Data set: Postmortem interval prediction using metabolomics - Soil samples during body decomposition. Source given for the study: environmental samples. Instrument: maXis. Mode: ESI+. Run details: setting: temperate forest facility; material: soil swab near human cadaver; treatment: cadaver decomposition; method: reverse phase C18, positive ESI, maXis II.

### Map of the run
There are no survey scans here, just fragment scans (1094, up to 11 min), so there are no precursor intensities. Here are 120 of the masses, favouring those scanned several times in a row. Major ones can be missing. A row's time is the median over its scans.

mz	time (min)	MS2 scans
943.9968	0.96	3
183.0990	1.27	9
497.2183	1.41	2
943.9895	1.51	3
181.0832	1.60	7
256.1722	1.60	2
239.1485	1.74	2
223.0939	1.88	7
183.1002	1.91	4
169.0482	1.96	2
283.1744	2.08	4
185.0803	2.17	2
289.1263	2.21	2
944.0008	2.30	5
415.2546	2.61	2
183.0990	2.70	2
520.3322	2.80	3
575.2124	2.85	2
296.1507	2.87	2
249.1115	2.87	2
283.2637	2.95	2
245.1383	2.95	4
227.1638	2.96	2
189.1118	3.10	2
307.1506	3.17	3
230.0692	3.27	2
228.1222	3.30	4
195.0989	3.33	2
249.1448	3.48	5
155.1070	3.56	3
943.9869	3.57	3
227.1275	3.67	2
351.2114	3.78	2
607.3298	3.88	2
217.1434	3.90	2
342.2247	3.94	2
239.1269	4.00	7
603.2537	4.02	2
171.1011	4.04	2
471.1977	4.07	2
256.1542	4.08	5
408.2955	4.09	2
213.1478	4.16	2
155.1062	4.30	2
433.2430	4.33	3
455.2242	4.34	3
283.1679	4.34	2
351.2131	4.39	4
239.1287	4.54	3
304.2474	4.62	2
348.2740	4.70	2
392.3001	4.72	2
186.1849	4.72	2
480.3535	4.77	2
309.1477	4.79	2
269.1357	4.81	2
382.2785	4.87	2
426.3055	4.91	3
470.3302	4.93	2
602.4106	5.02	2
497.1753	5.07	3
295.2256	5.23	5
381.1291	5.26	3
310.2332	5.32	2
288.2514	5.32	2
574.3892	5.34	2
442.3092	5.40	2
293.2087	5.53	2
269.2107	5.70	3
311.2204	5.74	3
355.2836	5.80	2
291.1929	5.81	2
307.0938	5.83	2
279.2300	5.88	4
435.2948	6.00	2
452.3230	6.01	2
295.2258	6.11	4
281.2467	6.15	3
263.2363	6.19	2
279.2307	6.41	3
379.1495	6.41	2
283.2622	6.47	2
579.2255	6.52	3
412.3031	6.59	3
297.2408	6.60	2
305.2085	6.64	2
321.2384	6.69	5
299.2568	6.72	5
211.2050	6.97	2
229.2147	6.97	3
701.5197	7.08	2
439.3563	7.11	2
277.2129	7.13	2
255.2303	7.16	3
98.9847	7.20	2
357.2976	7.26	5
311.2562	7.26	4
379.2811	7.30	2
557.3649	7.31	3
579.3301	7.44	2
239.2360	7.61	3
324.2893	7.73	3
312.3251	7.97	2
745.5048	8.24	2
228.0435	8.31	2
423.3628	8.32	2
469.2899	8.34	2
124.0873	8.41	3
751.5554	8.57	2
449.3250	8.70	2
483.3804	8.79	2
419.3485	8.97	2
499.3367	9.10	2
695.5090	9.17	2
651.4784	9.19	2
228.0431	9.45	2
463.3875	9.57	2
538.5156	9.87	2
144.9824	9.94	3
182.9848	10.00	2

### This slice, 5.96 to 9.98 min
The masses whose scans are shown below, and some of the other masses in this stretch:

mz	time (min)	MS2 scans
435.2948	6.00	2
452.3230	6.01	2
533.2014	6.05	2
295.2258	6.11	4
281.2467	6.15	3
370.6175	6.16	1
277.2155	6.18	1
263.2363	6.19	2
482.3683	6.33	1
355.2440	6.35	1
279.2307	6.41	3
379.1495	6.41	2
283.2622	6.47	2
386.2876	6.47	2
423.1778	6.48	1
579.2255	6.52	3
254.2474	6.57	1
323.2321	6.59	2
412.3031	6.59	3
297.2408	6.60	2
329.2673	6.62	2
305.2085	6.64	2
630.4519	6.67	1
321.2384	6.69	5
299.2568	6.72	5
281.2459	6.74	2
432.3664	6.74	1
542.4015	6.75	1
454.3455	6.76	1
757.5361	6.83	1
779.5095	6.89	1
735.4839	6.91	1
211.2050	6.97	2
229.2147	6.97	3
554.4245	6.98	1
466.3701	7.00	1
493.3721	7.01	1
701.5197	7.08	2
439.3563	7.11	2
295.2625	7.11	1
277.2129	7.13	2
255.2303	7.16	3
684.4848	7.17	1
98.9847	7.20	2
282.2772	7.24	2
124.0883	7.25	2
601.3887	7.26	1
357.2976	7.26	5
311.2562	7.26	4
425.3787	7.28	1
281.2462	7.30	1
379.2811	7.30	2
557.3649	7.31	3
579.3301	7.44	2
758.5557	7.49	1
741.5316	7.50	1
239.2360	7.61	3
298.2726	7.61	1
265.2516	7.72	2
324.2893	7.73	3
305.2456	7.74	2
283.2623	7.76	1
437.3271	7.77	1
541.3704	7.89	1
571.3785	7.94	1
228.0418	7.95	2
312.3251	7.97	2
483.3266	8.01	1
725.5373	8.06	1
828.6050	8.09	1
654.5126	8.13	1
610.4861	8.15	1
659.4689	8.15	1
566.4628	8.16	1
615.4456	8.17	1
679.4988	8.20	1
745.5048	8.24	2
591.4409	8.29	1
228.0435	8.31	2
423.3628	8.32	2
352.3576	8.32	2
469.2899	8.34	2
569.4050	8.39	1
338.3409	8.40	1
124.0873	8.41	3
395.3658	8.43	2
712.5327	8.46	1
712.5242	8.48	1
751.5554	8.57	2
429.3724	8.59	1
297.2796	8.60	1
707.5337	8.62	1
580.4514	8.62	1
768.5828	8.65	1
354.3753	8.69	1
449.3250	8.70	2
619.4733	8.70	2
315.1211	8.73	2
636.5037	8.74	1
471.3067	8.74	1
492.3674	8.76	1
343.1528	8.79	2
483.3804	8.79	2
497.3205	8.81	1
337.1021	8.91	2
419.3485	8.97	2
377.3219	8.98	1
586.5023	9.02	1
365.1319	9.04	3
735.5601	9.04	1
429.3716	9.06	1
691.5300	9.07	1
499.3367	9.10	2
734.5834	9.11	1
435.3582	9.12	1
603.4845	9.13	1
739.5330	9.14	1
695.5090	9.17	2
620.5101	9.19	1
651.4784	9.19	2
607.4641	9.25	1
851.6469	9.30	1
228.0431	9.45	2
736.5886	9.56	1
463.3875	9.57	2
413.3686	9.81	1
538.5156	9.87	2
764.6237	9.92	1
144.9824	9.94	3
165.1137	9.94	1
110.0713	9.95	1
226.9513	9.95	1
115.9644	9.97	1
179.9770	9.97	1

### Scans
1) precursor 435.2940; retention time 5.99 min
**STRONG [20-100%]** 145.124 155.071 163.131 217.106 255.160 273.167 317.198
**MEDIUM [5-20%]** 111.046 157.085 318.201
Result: [M+H]+ of C22H42O8. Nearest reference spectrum Bis[2-(2-butoxyethoxy)ethyl] hexandioate, CCCCOCCOCCOC(=O)CCCCC(=O)OCCOCCOCCCC; the fit is partial, so an isomer is as likely.
Fragment ions: 145.124: C8H17O2+; 155.071: C8H11O3+; 157.085: C8H13O3+; 163.131: C8H19O3+; 217.106: C10H17O5+; 273.167: C14H25O5+; 317.198: C16H29O6+

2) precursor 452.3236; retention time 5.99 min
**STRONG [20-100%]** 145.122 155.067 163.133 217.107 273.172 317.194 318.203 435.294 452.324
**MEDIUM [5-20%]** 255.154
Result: Appears at about the same time as scan 1, and together they fit one molecule, C22H42O8, as [M+H]+ there and [M+NH4]+ here. So this ion is probably C22H46NO8+.
Fragment ions: 145.122: C8H17O2+; 163.133: C8H19O3+; 217.107: C10H17O5+; 435.294: C22H43O8+; 452.324: C22H46NO8+ precursor

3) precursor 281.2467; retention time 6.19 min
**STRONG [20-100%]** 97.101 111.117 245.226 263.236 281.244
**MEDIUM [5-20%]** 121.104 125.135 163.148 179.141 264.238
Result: Ion formula C18H33O2+; adduct and structure open. (p = 1.00).
Fragment ions: 97.101: C7H13+; 111.117: C8H15+; 163.148: C12H19+; 179.141: C12H19O+; 245.226: C18H29+; 263.236: C18H31O+; 281.244: C18H33O2+ precursor

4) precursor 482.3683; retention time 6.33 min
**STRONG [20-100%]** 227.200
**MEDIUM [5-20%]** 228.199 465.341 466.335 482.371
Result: [M+NH4]+ of C24H48O8; probably CCCCCCCCCCCC(=O)OCCOCCOCCOCCOCCOCCO or a near isomer. (p = 0.76).
Fragment ions: 227.200: C14H27O2+; 465.341: C24H49O8+; 466.335: C23H48NO8+; 482.371: C24H52NO8+ precursor

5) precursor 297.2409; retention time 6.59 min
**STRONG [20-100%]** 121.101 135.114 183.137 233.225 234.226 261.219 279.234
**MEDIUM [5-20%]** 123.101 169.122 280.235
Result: Ion formula C18H33O3+; adduct and structure open. (p = 0.99).
Fragment ions: 121.101: C9H13+; 169.122: C10H17O2+; 183.137: C11H19O2+; 233.225: C17H29+; 261.219: C18H29O+; 279.234: C18H31O2+

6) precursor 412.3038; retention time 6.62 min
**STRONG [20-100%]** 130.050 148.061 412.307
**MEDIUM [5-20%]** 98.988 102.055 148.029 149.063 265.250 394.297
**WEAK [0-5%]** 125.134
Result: Likely formula C23H41NO5 ([M+H]+, ion C23H42NO5+). (p = 0.93).
Fragment ions: 102.055: C4H8NO2+; 125.134: C9H17+; 130.050: C5H8NO3+; 148.061: C5H10NO4+; 265.250: C18H33O+; 394.297: C23H40NO4+; 412.307: C23H42NO5+ precursor

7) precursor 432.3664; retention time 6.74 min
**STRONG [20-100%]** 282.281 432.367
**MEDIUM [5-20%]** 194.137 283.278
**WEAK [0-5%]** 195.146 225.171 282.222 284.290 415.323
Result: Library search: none. Formula candidates: C24H50NO5+ 0.54. Assuming C24H50NO5+: assigned ions: 282.281 C18H36NO+, 194.137 C8H20NO4+.

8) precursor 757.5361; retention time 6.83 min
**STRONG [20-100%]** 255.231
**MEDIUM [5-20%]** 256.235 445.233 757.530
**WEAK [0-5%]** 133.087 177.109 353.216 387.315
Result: [M+H]+ of C38H76O14; probably CCCCCCCCCCCCCC(=O)OCCOCCOCCOCCOCCOCCOCCOCCOCCOCCOCCOCCO or a near isomer. (p = 0.72).
Fragment ions: 133.087: C6H13O3+; 255.231: C16H31O2+; 445.233: C18H37O12+; 757.530: C38H77O14+ precursor

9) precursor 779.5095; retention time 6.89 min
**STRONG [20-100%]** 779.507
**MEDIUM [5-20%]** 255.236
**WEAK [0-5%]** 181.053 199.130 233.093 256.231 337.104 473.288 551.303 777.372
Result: Best ion formula, uncertain: C38H76NaO14+. This ion alone may not settle the call.

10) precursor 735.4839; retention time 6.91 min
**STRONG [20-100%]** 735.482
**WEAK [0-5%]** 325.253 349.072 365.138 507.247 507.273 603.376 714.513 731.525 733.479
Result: Best ion formula, uncertain: C36H72NaO13+. This ion alone may not settle the call.

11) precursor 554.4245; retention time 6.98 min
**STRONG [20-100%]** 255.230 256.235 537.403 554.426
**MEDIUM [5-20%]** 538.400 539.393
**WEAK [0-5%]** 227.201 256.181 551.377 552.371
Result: [M+NH4]+ of C28H56O9; probably CCCCCCCCCCCCCC(=O)OCCOCCOCCOCCOCCOCCOCCO or a near isomer. (p = 0.71).
Fragment ions: 227.201: C14H27O2+; 255.230: C16H31O2+; 537.403: C28H57O9+; 538.400: C27H56NO9+; 554.426: C28H60NO9+ precursor

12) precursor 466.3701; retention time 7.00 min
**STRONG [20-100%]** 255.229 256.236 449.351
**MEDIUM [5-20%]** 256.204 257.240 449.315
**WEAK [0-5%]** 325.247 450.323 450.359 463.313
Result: [M+NH4]+ of C24H48O7; a weak lead is CCCCCCCCCCCCCC(=O)OCCOCCOCCOCCOCCO or something close to it. (p = 0.62).
Fragment ions: 255.229: C16H31O2+; 449.351: C24H49O7+

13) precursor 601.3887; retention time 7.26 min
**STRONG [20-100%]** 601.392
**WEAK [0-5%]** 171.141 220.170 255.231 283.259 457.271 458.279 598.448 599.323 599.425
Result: Ion formula C30H58NaO10+; adduct and structure open. This ion alone may not settle the call.

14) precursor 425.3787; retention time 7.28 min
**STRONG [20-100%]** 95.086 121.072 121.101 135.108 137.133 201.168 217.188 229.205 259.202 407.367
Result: Best ion formula, uncertain: C30H49O+. Much of the strong signal is not assigned to this ion.

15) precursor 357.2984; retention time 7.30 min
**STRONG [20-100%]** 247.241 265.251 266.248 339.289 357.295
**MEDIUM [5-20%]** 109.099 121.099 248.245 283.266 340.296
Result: C21H40O4, [M+H]+: MG 18:1 or an isomer (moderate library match).
Fragment ions: 109.099: C8H13+; 247.241: C18H31+; 265.251: C18H33O+; 283.266: C18H35O2+; 339.289: C21H39O3+

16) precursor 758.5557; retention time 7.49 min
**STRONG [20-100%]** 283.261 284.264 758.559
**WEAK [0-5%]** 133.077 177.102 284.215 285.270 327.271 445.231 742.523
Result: [M+NH4]+ of C38H76O13; a weak lead is CCCCCCCCCCCCCCCC(=O)OCCOCCOCCOCCOCCOCCOCCOCCOCCOCCOCCO or something close to it. (p = 0.66).
Fragment ions: 283.261: C18H35O2+; 758.559: C38H80NO13+ precursor

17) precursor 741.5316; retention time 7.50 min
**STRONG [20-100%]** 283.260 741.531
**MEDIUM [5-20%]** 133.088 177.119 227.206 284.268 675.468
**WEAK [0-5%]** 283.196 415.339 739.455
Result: Appears at about the same time as scan 16, and together they fit one molecule, C38H76O13, as [M+NH4]+ there and [M+H]+ here. So this ion is probably C38H77O13+.

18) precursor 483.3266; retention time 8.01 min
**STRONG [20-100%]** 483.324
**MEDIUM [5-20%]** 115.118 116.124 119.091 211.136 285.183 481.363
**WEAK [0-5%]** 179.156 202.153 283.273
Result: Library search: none. No confident formula.

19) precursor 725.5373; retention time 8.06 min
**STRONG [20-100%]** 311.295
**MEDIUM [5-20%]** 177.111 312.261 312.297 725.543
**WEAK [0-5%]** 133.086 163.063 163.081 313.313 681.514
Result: [M+H]+ of C38H76O12; a weak lead is CCCCCCCCCCCCCCCCCC(=O)OCCOCCOCCOCCOCCOCCOCCOCCOCCOCCO or something close to it. (p = 0.54).
Fragment ions: 177.111: C8H17O4+; 311.295: C20H39O2+; 725.543: C38H77O12+ precursor

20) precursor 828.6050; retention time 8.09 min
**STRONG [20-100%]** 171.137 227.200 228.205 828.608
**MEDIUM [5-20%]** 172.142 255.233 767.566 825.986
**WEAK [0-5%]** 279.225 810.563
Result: [M+NH4]+ of C42H82O14; probably CCCCCCCCCCCC(=O)OCCOCCOCCOCCOCCOCCOCCOCCOCCOCCOCCOC(=O)CCCCCCC or a near isomer. (p = 0.71).
Fragment ions: 171.137: C10H19O2+; 227.200: C14H27O2+; 255.233: C16H31O2+; 828.608: C42H86NO14+ precursor

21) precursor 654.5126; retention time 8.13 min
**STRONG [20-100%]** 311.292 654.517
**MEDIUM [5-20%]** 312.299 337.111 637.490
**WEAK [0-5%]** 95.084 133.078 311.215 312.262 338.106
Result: [M+NH4]+ of C34H68O10; a weak lead is CCCCCCCCCCCCCCCCCC(=O)OCCOCCOCCOCCOCCOCCOCCOCCO or something close to it. (p = 0.51).
Fragment ions: 311.292: C20H39O2+; 637.490: C34H69O10+; 654.517: C34H72NO10+ precursor

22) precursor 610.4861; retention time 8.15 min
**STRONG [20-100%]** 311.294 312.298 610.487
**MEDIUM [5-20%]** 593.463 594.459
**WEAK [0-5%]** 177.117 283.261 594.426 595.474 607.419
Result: [M+NH4]+ of C32H64O9; a weak lead is CCCCCCCCCCCCCCCCCC(=O)OCCOCCOCCOCCOCCOCCOCCO or something close to it. (p = 0.54).
Fragment ions: 311.294: C20H39O2+; 593.463: C32H65O9+; 594.459: C31H64NO9+; 610.487: C32H68NO9+ precursor

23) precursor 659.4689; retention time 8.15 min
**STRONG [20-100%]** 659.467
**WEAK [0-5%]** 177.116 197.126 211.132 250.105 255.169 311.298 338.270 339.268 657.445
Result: Comes out with scan 21, and together they fit one molecule, C34H68O10, as [M+NH4]+ there and [M+Na]+ here. The ion is then C34H68NaO10+.

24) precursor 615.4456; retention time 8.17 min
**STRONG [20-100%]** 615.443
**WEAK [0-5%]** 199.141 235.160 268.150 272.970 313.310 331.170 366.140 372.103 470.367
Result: Comes out with scan 22, and the two masses fit one molecule, C32H64O9, as [M+NH4]+ there and [M+Na]+ here. So this ion is probably C32H64NaO9+.

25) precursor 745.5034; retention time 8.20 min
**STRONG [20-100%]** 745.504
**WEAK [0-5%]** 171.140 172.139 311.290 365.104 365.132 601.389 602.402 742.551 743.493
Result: Best ion formula, uncertain: C38H74NaO12+. This ion alone may not settle the call.

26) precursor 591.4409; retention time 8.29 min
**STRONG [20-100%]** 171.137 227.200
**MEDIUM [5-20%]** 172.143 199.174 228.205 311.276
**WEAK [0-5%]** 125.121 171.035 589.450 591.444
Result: [M+H]+ of C32H62O9; a weak lead is CCCCCCCCCCCC(=O)OCCOCCOCCOCCOCCOCCOC(=O)CCCCCCC or something close to it. (p = 0.70).
Fragment ions: 171.137: C10H19O2+; 227.200: C14H27O2+; 311.276: C23H35+; 591.444: C32H63O9+ precursor

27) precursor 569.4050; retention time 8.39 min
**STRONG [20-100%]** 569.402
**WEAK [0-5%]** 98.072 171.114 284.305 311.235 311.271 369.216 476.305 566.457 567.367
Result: Best ion formula, uncertain: C30H58NaO8+. This ion alone may not settle the call.

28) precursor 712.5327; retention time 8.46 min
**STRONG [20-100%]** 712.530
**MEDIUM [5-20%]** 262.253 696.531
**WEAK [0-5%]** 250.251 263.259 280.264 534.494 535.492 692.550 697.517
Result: Probably HexCer 34:3;O3, C40H73NO9, as [M+H]+. (p = 0.75).
Fragment ions: 250.251: C17H32N+; 262.253: C18H32N+; 280.264: C18H34NO+; 534.494: C34H64NO3+; 535.492: C38H63O+; 712.530: C40H74NO9+ precursor

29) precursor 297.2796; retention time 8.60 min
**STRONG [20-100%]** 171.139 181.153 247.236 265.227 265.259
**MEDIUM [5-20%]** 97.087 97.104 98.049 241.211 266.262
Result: Best ion formula, uncertain: C19H37O2+. Much of the strong signal is not assigned to this ion.

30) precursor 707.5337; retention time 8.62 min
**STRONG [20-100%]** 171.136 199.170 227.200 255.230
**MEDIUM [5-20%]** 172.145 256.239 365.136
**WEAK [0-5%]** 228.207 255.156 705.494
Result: Best ion formula, uncertain: C38H75O11+. (p = 0.54).
Fragment ions: 171.136: C10H19O2+; 199.170: C12H23O2+; 227.200: C14H27O2+; 255.230: C16H31O2+
Candidates for C38H74O11 [M+H]+, with the chance of each: CCCCCCCCCCCCCC(=O)OCCOCCOCCOCCOCCOCCOCCOCCOC(=O)CCCCCCC (in silico) 0.14; something else 0.86

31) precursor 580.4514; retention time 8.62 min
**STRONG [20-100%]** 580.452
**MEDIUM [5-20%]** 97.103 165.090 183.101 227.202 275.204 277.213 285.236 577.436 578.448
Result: Likely formula C32H63NO6 ([M+Na]+, ion C32H63NNaO6+). This ion alone may not settle the call. (p = 0.79).
Fragment ions: 227.202: C14H27O2+; 580.452: C32H63NNaO6+ precursor

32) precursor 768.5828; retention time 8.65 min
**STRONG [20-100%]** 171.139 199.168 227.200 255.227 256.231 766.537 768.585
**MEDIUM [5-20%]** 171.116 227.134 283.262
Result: Likely formula C40H78O12 ([M+NH4]+, ion C40H82NO12+). A better scan would help confirm this. (p = 0.82).
Fragment ions: 171.116: C13H15+; 171.139: C10H19O2+; 199.168: C12H23O2+; 227.200: C14H27O2+; 283.262: C18H35O2+; 768.585: C40H82NO12+ precursor
Candidates for C40H78O12 [M+NH4]+, with the chance of each: CCCCCCCCCCCCCC(=O)OCCOCCOCCOCCOCCOCCOCCOCCOCCOC(=O)CCCCCCC (in silico) 0.18; something else 0.82

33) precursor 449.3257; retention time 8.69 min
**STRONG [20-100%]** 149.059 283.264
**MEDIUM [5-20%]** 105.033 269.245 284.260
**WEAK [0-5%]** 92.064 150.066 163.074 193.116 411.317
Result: [M+H]+ of C27H44O5; a weak lead is 2-(2-hexadecanoyloxyethoxy)ethyl benzoate, CCCCCCCCCCCCCCCC(=O)OCCOCCOC(=O)c1ccccc1 or something close to it. (p = 0.68). Likely class: Benzene and substituted derivatives.
Fragment ions: 105.033: C7H5O+; 149.059: C9H9O2+; 269.245: C17H33O2+; 283.264: C18H35O2+

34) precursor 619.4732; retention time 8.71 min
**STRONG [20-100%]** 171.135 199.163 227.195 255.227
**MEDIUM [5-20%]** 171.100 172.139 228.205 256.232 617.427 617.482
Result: Best ion formula, uncertain: C34H67O9+. This ion alone may not settle the call. Much of the strong signal is not assigned to this ion.

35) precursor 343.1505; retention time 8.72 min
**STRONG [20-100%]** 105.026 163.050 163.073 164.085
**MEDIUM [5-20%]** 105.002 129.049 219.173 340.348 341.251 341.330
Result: Best ion formula, uncertain: C20H23O5+. A better scan would help confirm this. Much of the strong signal is not assigned to this ion.

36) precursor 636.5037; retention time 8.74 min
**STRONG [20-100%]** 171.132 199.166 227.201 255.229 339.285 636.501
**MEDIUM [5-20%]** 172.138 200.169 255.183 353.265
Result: Ion formula C34H70NO9+; adduct and structure open. A better scan would help confirm this.

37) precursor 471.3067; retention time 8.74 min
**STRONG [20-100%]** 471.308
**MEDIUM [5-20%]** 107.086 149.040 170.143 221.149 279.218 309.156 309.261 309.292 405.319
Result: Appears at about the same time as scan 33, and together they fit one molecule, C27H44O5, as [M+H]+ there and [M+Na]+ here. The ion is then C27H44NaO5+.

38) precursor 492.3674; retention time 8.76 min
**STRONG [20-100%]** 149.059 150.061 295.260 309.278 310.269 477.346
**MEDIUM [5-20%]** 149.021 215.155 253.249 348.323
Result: Best ion formula, uncertain: C29H50NO5+. (p = 0.60).
Fragment ions: 149.059: C9H9O2+; 295.260: C19H35O2+; 309.278: C20H37O2+; 348.323: C23H42NO+

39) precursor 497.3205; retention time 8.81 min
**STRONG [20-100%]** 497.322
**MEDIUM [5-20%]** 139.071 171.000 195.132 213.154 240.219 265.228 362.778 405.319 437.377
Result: Best ion formula, uncertain: C29H46NaO5+. This ion alone may not settle the call.

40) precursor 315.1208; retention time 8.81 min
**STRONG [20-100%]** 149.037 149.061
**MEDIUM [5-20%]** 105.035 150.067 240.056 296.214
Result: [M+H]+ of C18H18O5, probably Diethylene glycol dibenzoate, O=C(OCCOCCOC(=O)c1ccccc1)c1ccccc1. (p = 0.72).
Fragment ions: 105.035: C7H5O+ benzoyl; 149.061: C9H9O2+ (*CCOC(=O)c1ccccc1)
Candidates for C18H18O5 [M+H]+, with the chance of each: Diethylene glycol dibenzoate, O=C(OCCOCCOC(=O)c1ccccc1)c1ccccc1 0.72; something else 0.28

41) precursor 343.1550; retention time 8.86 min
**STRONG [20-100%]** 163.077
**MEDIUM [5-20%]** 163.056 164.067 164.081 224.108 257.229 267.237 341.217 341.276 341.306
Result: Best ion formula, uncertain: C20H23O5+. Much of the strong signal is not assigned to this ion.

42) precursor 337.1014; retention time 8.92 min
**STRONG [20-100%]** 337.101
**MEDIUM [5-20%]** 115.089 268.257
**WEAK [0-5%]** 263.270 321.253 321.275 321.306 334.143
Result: Best ion formula, uncertain: C18H18NaO5+. This ion alone may not settle the call.

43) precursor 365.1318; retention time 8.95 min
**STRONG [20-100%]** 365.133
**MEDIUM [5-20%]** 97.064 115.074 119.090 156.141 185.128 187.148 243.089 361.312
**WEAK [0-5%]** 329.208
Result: Best ion formula, uncertain: C20H22NaO5+. This ion alone may not settle the call.

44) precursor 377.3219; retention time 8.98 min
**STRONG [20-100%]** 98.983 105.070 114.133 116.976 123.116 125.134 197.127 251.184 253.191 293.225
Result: Best ion formula, uncertain: C28H41+. A better scan would help confirm this. Much of the strong signal is not assigned to this ion.

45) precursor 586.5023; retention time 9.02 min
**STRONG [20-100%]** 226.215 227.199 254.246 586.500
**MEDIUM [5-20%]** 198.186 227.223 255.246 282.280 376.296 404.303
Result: Likely formula C34H67NO6 ([M+H]+, ion C34H68NO6+). A better scan would help confirm this. (p = 0.78).
Fragment ions: 198.186: C12H24NO+; 226.215: C14H28NO+; 227.199: C14H27O2+; 254.246: C16H32NO+; 282.280: C18H36NO+; 404.303: C21H42NO6+; 586.500: C34H68NO6+ precursor

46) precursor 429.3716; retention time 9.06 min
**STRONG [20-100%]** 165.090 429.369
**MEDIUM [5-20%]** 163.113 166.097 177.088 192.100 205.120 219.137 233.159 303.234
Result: Best ion formula, uncertain: C29H49O2+. (p = 0.86).
Fragment ions: 163.113: C11H15O+; 165.090: C10H13O2+; 219.137: C14H19O2+; 303.234: C20H31O2+; 429.369: C29H49O2+ precursor

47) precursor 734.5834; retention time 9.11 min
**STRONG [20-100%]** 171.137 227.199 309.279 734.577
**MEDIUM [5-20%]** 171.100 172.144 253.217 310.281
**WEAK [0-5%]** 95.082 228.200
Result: Likely formula C40H76O10 ([M+NH4]+, ion C40H80NO10+). (p = 0.73).
Fragment ions: 171.100: C9H15O3+; 171.137: C10H19O2+; 227.199: C14H27O2+; 253.217: C16H29O2+; 309.279: C20H37O2+; 734.577: C40H80NO10+ precursor
Candidates for C40H76O10 [M+NH4]+, with the chance of each: CCCCCCCCC=CCCCCCCCC(=O)OCCOCCOCCOCCOCCOCCOCCOC(=O)CCCCCCC (in silico) 0.19; something else 0.81

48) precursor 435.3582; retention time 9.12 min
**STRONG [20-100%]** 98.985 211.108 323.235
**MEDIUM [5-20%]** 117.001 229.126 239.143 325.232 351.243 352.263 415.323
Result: Likely formula C24H51O4P ([M+H]+, ion C24H52O4P+). (p = 0.91).
Fragment ions: 98.985: H4O4P+; 211.108: C8H20O4P+; 323.235: C16H36O4P+

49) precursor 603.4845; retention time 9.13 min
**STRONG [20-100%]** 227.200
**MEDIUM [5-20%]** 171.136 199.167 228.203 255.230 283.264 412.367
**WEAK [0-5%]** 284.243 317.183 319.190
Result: Best ion formula, uncertain: C34H67O8+. This ion alone may not settle the call. (p = 0.58).
Fragment ions: 199.167: C12H23O2+; 227.200: C14H27O2+; 255.230: C16H31O2+; 283.264: C18H35O2+

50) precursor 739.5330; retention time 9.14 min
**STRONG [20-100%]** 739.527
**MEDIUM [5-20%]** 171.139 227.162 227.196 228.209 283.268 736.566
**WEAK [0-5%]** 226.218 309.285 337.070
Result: Appears at about the same time as scan 47, and the two masses fit one molecule, C40H76O10, as [M+NH4]+ there and [M+Na]+ here. So this ion is probably C40H76NaO10+.

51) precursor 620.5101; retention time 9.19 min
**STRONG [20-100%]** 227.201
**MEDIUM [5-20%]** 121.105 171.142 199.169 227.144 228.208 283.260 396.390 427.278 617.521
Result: Likely formula C34H66O8 ([M+NH4]+, ion C34H70NO8+). A better scan would help confirm this. (p = 0.81).
Fragment ions: 199.169: C12H23O2+; 227.144: C16H19O+; 227.201: C14H27O2+; 283.260: C18H35O2+
Candidates for C34H66O8 [M+NH4]+, with the chance of each: CCCCCCCCCCCC(=O)OCCOCCOCCOCCOCCOC(=O)CCCCCCCCCCC 0.45; something else 0.55

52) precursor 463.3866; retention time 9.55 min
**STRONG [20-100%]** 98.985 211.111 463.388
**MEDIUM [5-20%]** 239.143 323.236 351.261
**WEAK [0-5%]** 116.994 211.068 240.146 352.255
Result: Likely formula C26H55O4P ([M+H]+, ion C26H56O4P+). (p = 0.95). Likely class: Organic phosphoric acids and derivatives.
Fragment ions: 98.985: H4O4P+; 323.236: C16H36O4P+; 463.388: C26H56O4P+ precursor
Candidates for C26H55O4P [M+H]+, with the chance of each: decyl dioctyl phosphate, CCCCCCCCCCOP(=O)(OCCCCCCCC)OCCCCCCCC 0.46; decyl bis(6-methylheptyl) phosphate, CCCCCCCCCCOP(=O)(OCCCCCC(C)C)OCCCCCC(C)C 0.08; bis(2-ethylhexyl) 8-methylnonyl phosphate, CCCCC(CC)COP(=O)(OCCCCCCCC(C)C)OCC(CC)CCCC 0.03; CCCCCCCCCCOP(=O)(OCC(CC)CCCC)OCC(CC)CCCC (in silico) 0.03; something else 0.40

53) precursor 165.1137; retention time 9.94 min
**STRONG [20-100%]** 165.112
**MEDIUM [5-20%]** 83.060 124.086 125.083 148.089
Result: Ion formula C8H13N4+; adduct and structure open. (p = 1.00).
Fragment ions: 83.060: C4H7N2+; 124.086: C6H10N3+; 125.083: C5H9N4+; 148.089: C8H10N3+; 165.112: C8H13N4+ precursor

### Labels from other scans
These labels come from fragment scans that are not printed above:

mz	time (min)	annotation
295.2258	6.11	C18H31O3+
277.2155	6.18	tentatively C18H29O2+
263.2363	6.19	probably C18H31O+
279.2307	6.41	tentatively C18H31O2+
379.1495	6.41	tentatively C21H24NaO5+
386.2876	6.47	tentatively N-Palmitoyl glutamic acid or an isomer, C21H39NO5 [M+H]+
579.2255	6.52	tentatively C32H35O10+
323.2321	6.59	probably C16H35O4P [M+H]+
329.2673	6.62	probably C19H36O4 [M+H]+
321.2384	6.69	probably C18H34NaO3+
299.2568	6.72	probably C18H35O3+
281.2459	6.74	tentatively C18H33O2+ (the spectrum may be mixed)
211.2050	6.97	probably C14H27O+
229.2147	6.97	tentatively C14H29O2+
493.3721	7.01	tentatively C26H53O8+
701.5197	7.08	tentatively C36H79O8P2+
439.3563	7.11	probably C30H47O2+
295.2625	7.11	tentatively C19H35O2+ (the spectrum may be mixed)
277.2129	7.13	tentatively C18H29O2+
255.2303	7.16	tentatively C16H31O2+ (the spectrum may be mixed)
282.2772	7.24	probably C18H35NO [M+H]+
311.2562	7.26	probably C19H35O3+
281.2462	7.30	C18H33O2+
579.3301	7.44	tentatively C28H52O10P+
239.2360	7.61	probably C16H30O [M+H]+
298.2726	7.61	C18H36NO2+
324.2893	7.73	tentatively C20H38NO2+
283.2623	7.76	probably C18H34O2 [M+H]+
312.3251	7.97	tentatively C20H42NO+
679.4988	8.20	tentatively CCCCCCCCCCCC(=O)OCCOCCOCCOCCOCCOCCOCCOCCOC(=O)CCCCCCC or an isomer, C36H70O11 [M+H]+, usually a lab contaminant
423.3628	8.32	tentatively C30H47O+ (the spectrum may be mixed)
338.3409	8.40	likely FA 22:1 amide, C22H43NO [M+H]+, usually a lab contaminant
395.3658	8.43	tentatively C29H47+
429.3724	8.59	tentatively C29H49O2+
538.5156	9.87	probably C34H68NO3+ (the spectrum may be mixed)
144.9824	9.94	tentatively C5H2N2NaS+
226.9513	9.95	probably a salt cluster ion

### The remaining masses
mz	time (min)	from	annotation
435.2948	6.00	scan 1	tentatively Bis[2-(2-butoxyethoxy)ethyl] hexandioate or an isomer, C22H42O8 [M+H]+, usually a lab contaminant
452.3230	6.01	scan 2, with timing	probably [M+NH4]+ of the molecule that gives 435.2948 (tentatively Bis[2-(2-butoxyethoxy)ethyl] hexandioate or an isomer), usually a lab contaminant
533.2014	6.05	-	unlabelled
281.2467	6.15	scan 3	C18H33O2+
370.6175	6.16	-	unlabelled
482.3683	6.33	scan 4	likely CCCCCCCCCCCC(=O)OCCOCCOCCOCCOCCOCCO or an isomer, C24H48O8 [M+NH4]+, usually a lab contaminant
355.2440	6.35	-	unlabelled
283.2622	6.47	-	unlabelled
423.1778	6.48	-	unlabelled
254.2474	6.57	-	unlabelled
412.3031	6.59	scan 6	probably C23H41NO5 [M+H]+
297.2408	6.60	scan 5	C18H33O3+
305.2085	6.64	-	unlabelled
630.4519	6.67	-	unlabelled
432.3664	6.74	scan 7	unlabelled
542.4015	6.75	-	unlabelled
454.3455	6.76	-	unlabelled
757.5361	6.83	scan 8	likely CCCCCCCCCCCCCC(=O)OCCOCCOCCOCCOCCOCCOCCOCCOCCOCCOCCOCCO or an isomer, C38H76O14 [M+H]+, usually a lab contaminant
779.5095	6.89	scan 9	tentatively C38H76NaO14+, in a PEG-type series, so probably a contaminant
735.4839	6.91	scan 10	tentatively C36H72NaO13+, in a PEG-type series, so probably a contaminant
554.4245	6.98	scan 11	likely CCCCCCCCCCCCCC(=O)OCCOCCOCCOCCOCCOCCOCCO or an isomer, C28H56O9 [M+NH4]+, usually a lab contaminant
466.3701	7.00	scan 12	tentatively CCCCCCCCCCCCCC(=O)OCCOCCOCCOCCOCCO or an isomer, C24H48O7 [M+NH4]+, usually a lab contaminant
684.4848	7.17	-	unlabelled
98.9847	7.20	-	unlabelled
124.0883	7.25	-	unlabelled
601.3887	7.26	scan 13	probably C30H58NaO10+
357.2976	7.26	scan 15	tentatively MG 18:1 or an isomer, C21H40O4 [M+H]+
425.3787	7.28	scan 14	tentatively C30H49O+ (the spectrum may be mixed)
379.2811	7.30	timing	probably [M+Na]+ of the molecule that gives 357.2976 (tentatively MG 18:1 or an isomer)
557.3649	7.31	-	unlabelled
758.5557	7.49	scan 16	tentatively CCCCCCCCCCCCCCCC(=O)OCCOCCOCCOCCOCCOCCOCCOCCOCCOCCOCCO or an isomer, C38H76O13 [M+NH4]+, usually a lab contaminant
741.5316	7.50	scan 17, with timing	probably [M+H]+ of the molecule that gives 758.5557 (C38H76O13), usually a lab contaminant
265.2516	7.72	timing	probably [M+H-H2O]+ of the molecule that gives 283.2623 (C18H34O2)
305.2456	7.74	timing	probably [M+Na]+ of the molecule that gives 283.2623 (C18H34O2)
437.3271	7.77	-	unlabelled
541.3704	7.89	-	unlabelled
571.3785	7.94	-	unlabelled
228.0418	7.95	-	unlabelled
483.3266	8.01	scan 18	unlabelled
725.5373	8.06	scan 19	tentatively CCCCCCCCCCCCCCCCCC(=O)OCCOCCOCCOCCOCCOCCOCCOCCOCCOCCO or an isomer, C38H76O12 [M+H]+, usually a lab contaminant
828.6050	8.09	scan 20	likely CCCCCCCCCCCC(=O)OCCOCCOCCOCCOCCOCCOCCOCCOCCOCCOCCOC(=O)CCCCCCC or an isomer, C42H82O14 [M+NH4]+, usually a lab contaminant
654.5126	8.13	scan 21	tentatively CCCCCCCCCCCCCCCCCC(=O)OCCOCCOCCOCCOCCOCCOCCOCCO or an isomer, C34H68O10 [M+NH4]+, usually a lab contaminant
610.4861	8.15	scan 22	tentatively CCCCCCCCCCCCCCCCCC(=O)OCCOCCOCCOCCOCCOCCOCCO or an isomer, C32H64O9 [M+NH4]+, usually a lab contaminant
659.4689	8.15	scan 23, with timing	probably [M+Na]+ of the molecule that gives 654.5126 (C34H68O10), usually a lab contaminant
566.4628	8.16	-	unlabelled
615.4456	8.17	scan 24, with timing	probably [M+Na]+ of the molecule that gives 610.4861 (tentatively CCCCCCCCCCCCCCCCCC(=O)OCCOCCOCCOCCOCCOCCOCCO or an isomer), usually a lab contaminant
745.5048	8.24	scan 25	tentatively C38H74NaO12+
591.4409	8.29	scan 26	tentatively CCCCCCCCCCCC(=O)OCCOCCOCCOCCOCCOCCOC(=O)CCCCCCC or an isomer, C32H62O9 [M+H]+, usually a lab contaminant
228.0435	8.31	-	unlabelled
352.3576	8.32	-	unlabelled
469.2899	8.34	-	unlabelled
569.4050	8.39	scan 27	tentatively C30H58NaO8+
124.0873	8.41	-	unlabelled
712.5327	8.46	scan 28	likely HexCer 34:3;O3, C40H73NO9 [M+H]+
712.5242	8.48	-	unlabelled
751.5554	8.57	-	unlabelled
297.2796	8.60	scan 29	tentatively C19H37O2+ (the spectrum may be mixed)
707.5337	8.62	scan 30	tentatively C38H75O11+
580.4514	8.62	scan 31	probably C32H63NO6 [M+Na]+
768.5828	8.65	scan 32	probably C40H78O12 [M+NH4]+
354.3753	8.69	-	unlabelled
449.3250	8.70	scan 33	tentatively 2-(2-hexadecanoyloxyethoxy)ethyl benzoate or an isomer, C27H44O5 [M+H]+, usually a lab contaminant
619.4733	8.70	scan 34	tentatively C34H67O9+ (the spectrum may be mixed)
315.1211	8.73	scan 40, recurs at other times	likely Diethylene glycol dibenzoate, C18H18O5 [M+H]+, usually a lab contaminant (perhaps background, or a peak's tail)
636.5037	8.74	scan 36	probably C34H70NO9+
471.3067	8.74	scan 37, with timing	probably [M+Na]+ of the molecule that gives 449.3250 (tentatively 2-(2-hexadecanoyloxyethoxy)ethyl benzoate or an isomer), usually a lab contaminant
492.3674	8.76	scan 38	tentatively C29H50NO5+
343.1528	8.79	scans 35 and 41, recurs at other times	tentatively C20H23O5+ (the spectrum may be mixed) (perhaps background, or a peak's tail)
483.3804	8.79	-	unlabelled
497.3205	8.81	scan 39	tentatively C29H46NaO5+
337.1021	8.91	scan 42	tentatively C18H18NaO5+
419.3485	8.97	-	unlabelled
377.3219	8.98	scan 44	tentatively C28H41+ (the spectrum may be mixed)
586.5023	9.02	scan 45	probably C34H67NO6 [M+H]+
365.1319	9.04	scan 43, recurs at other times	tentatively C20H22NaO5+ (perhaps background, or a peak's tail)
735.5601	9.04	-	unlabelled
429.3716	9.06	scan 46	tentatively C29H49O2+
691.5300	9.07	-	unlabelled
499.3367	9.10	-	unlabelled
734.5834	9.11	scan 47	probably C40H76O10 [M+NH4]+
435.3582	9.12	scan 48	probably C24H51O4P [M+H]+
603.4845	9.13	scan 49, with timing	probably [M+H]+ of the molecule that gives 620.5101 (C34H66O8)
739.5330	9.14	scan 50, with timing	probably [M+Na]+ of the molecule that gives 734.5834 (C40H76O10)
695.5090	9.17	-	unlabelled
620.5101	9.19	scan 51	probably C34H66O8 [M+NH4]+
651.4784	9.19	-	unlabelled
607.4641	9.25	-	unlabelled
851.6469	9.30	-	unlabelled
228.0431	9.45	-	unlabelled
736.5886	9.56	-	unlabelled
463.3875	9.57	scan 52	probably C26H55O4P [M+H]+
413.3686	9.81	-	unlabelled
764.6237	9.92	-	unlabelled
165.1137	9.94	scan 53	C8H13N4+
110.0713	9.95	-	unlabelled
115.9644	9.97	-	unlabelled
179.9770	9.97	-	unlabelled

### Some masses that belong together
- At 6.00 min, 2 masses probably come from one molecule, tentatively Bis[2-(2-butoxyethoxy)ethyl] hexandioate or an isomer (C22H42O8), usually a lab contaminant: 435.2948 [M+H]+ and 452.3230 [M+NH4]+.
- At 7.26 min, 2 masses probably come from one molecule, tentatively MG 18:1 or an isomer (C21H40O4): 357.2976 [M+H]+ and 379.2811 [M+Na]+.
- At 7.49 min, 2 masses probably come from one molecule, tentatively CCCCCCCCCCCCCCCC(=O)OCCOCCOCCOCCOCCOCCOCCOCCOCCOCCOCCO or an isomer (C38H76O13), usually a lab contaminant: 758.5557 [M+NH4]+ and 741.5316 [M+H]+.
- At 7.76 min, 3 masses probably come from one molecule, C18H34O2: 283.2623 [M+H]+, 305.2456 [M+Na]+ and 265.2516 [M+H-H2O]+.
- At 8.13 min, 2 masses probably come from one molecule, tentatively CCCCCCCCCCCCCCCCCC(=O)OCCOCCOCCOCCOCCOCCOCCOCCO or an isomer (C34H68O10), usually a lab contaminant: 654.5126 [M+NH4]+ and 659.4689 [M+Na]+.
- At 8.15 min, 2 masses probably come from one molecule, tentatively CCCCCCCCCCCCCCCCCC(=O)OCCOCCOCCOCCOCCOCCOCCO or an isomer (C32H64O9), usually a lab contaminant: 610.4861 [M+NH4]+ and 615.4456 [M+Na]+.
- At 8.70 min, 2 masses probably come from one molecule, tentatively 2-(2-hexadecanoyloxyethoxy)ethyl benzoate or an isomer (C27H44O5), usually a lab contaminant: 449.3250 [M+H]+ and 471.3067 [M+Na]+.
- At 9.11 min, 2 masses probably come from one molecule, C40H76O10: 734.5834 [M+NH4]+ and 739.5330 [M+Na]+.
- At 9.19 min, 2 masses probably come from one molecule, C34H66O8: 620.5101 [M+NH4]+ and 603.4845 [M+H]+.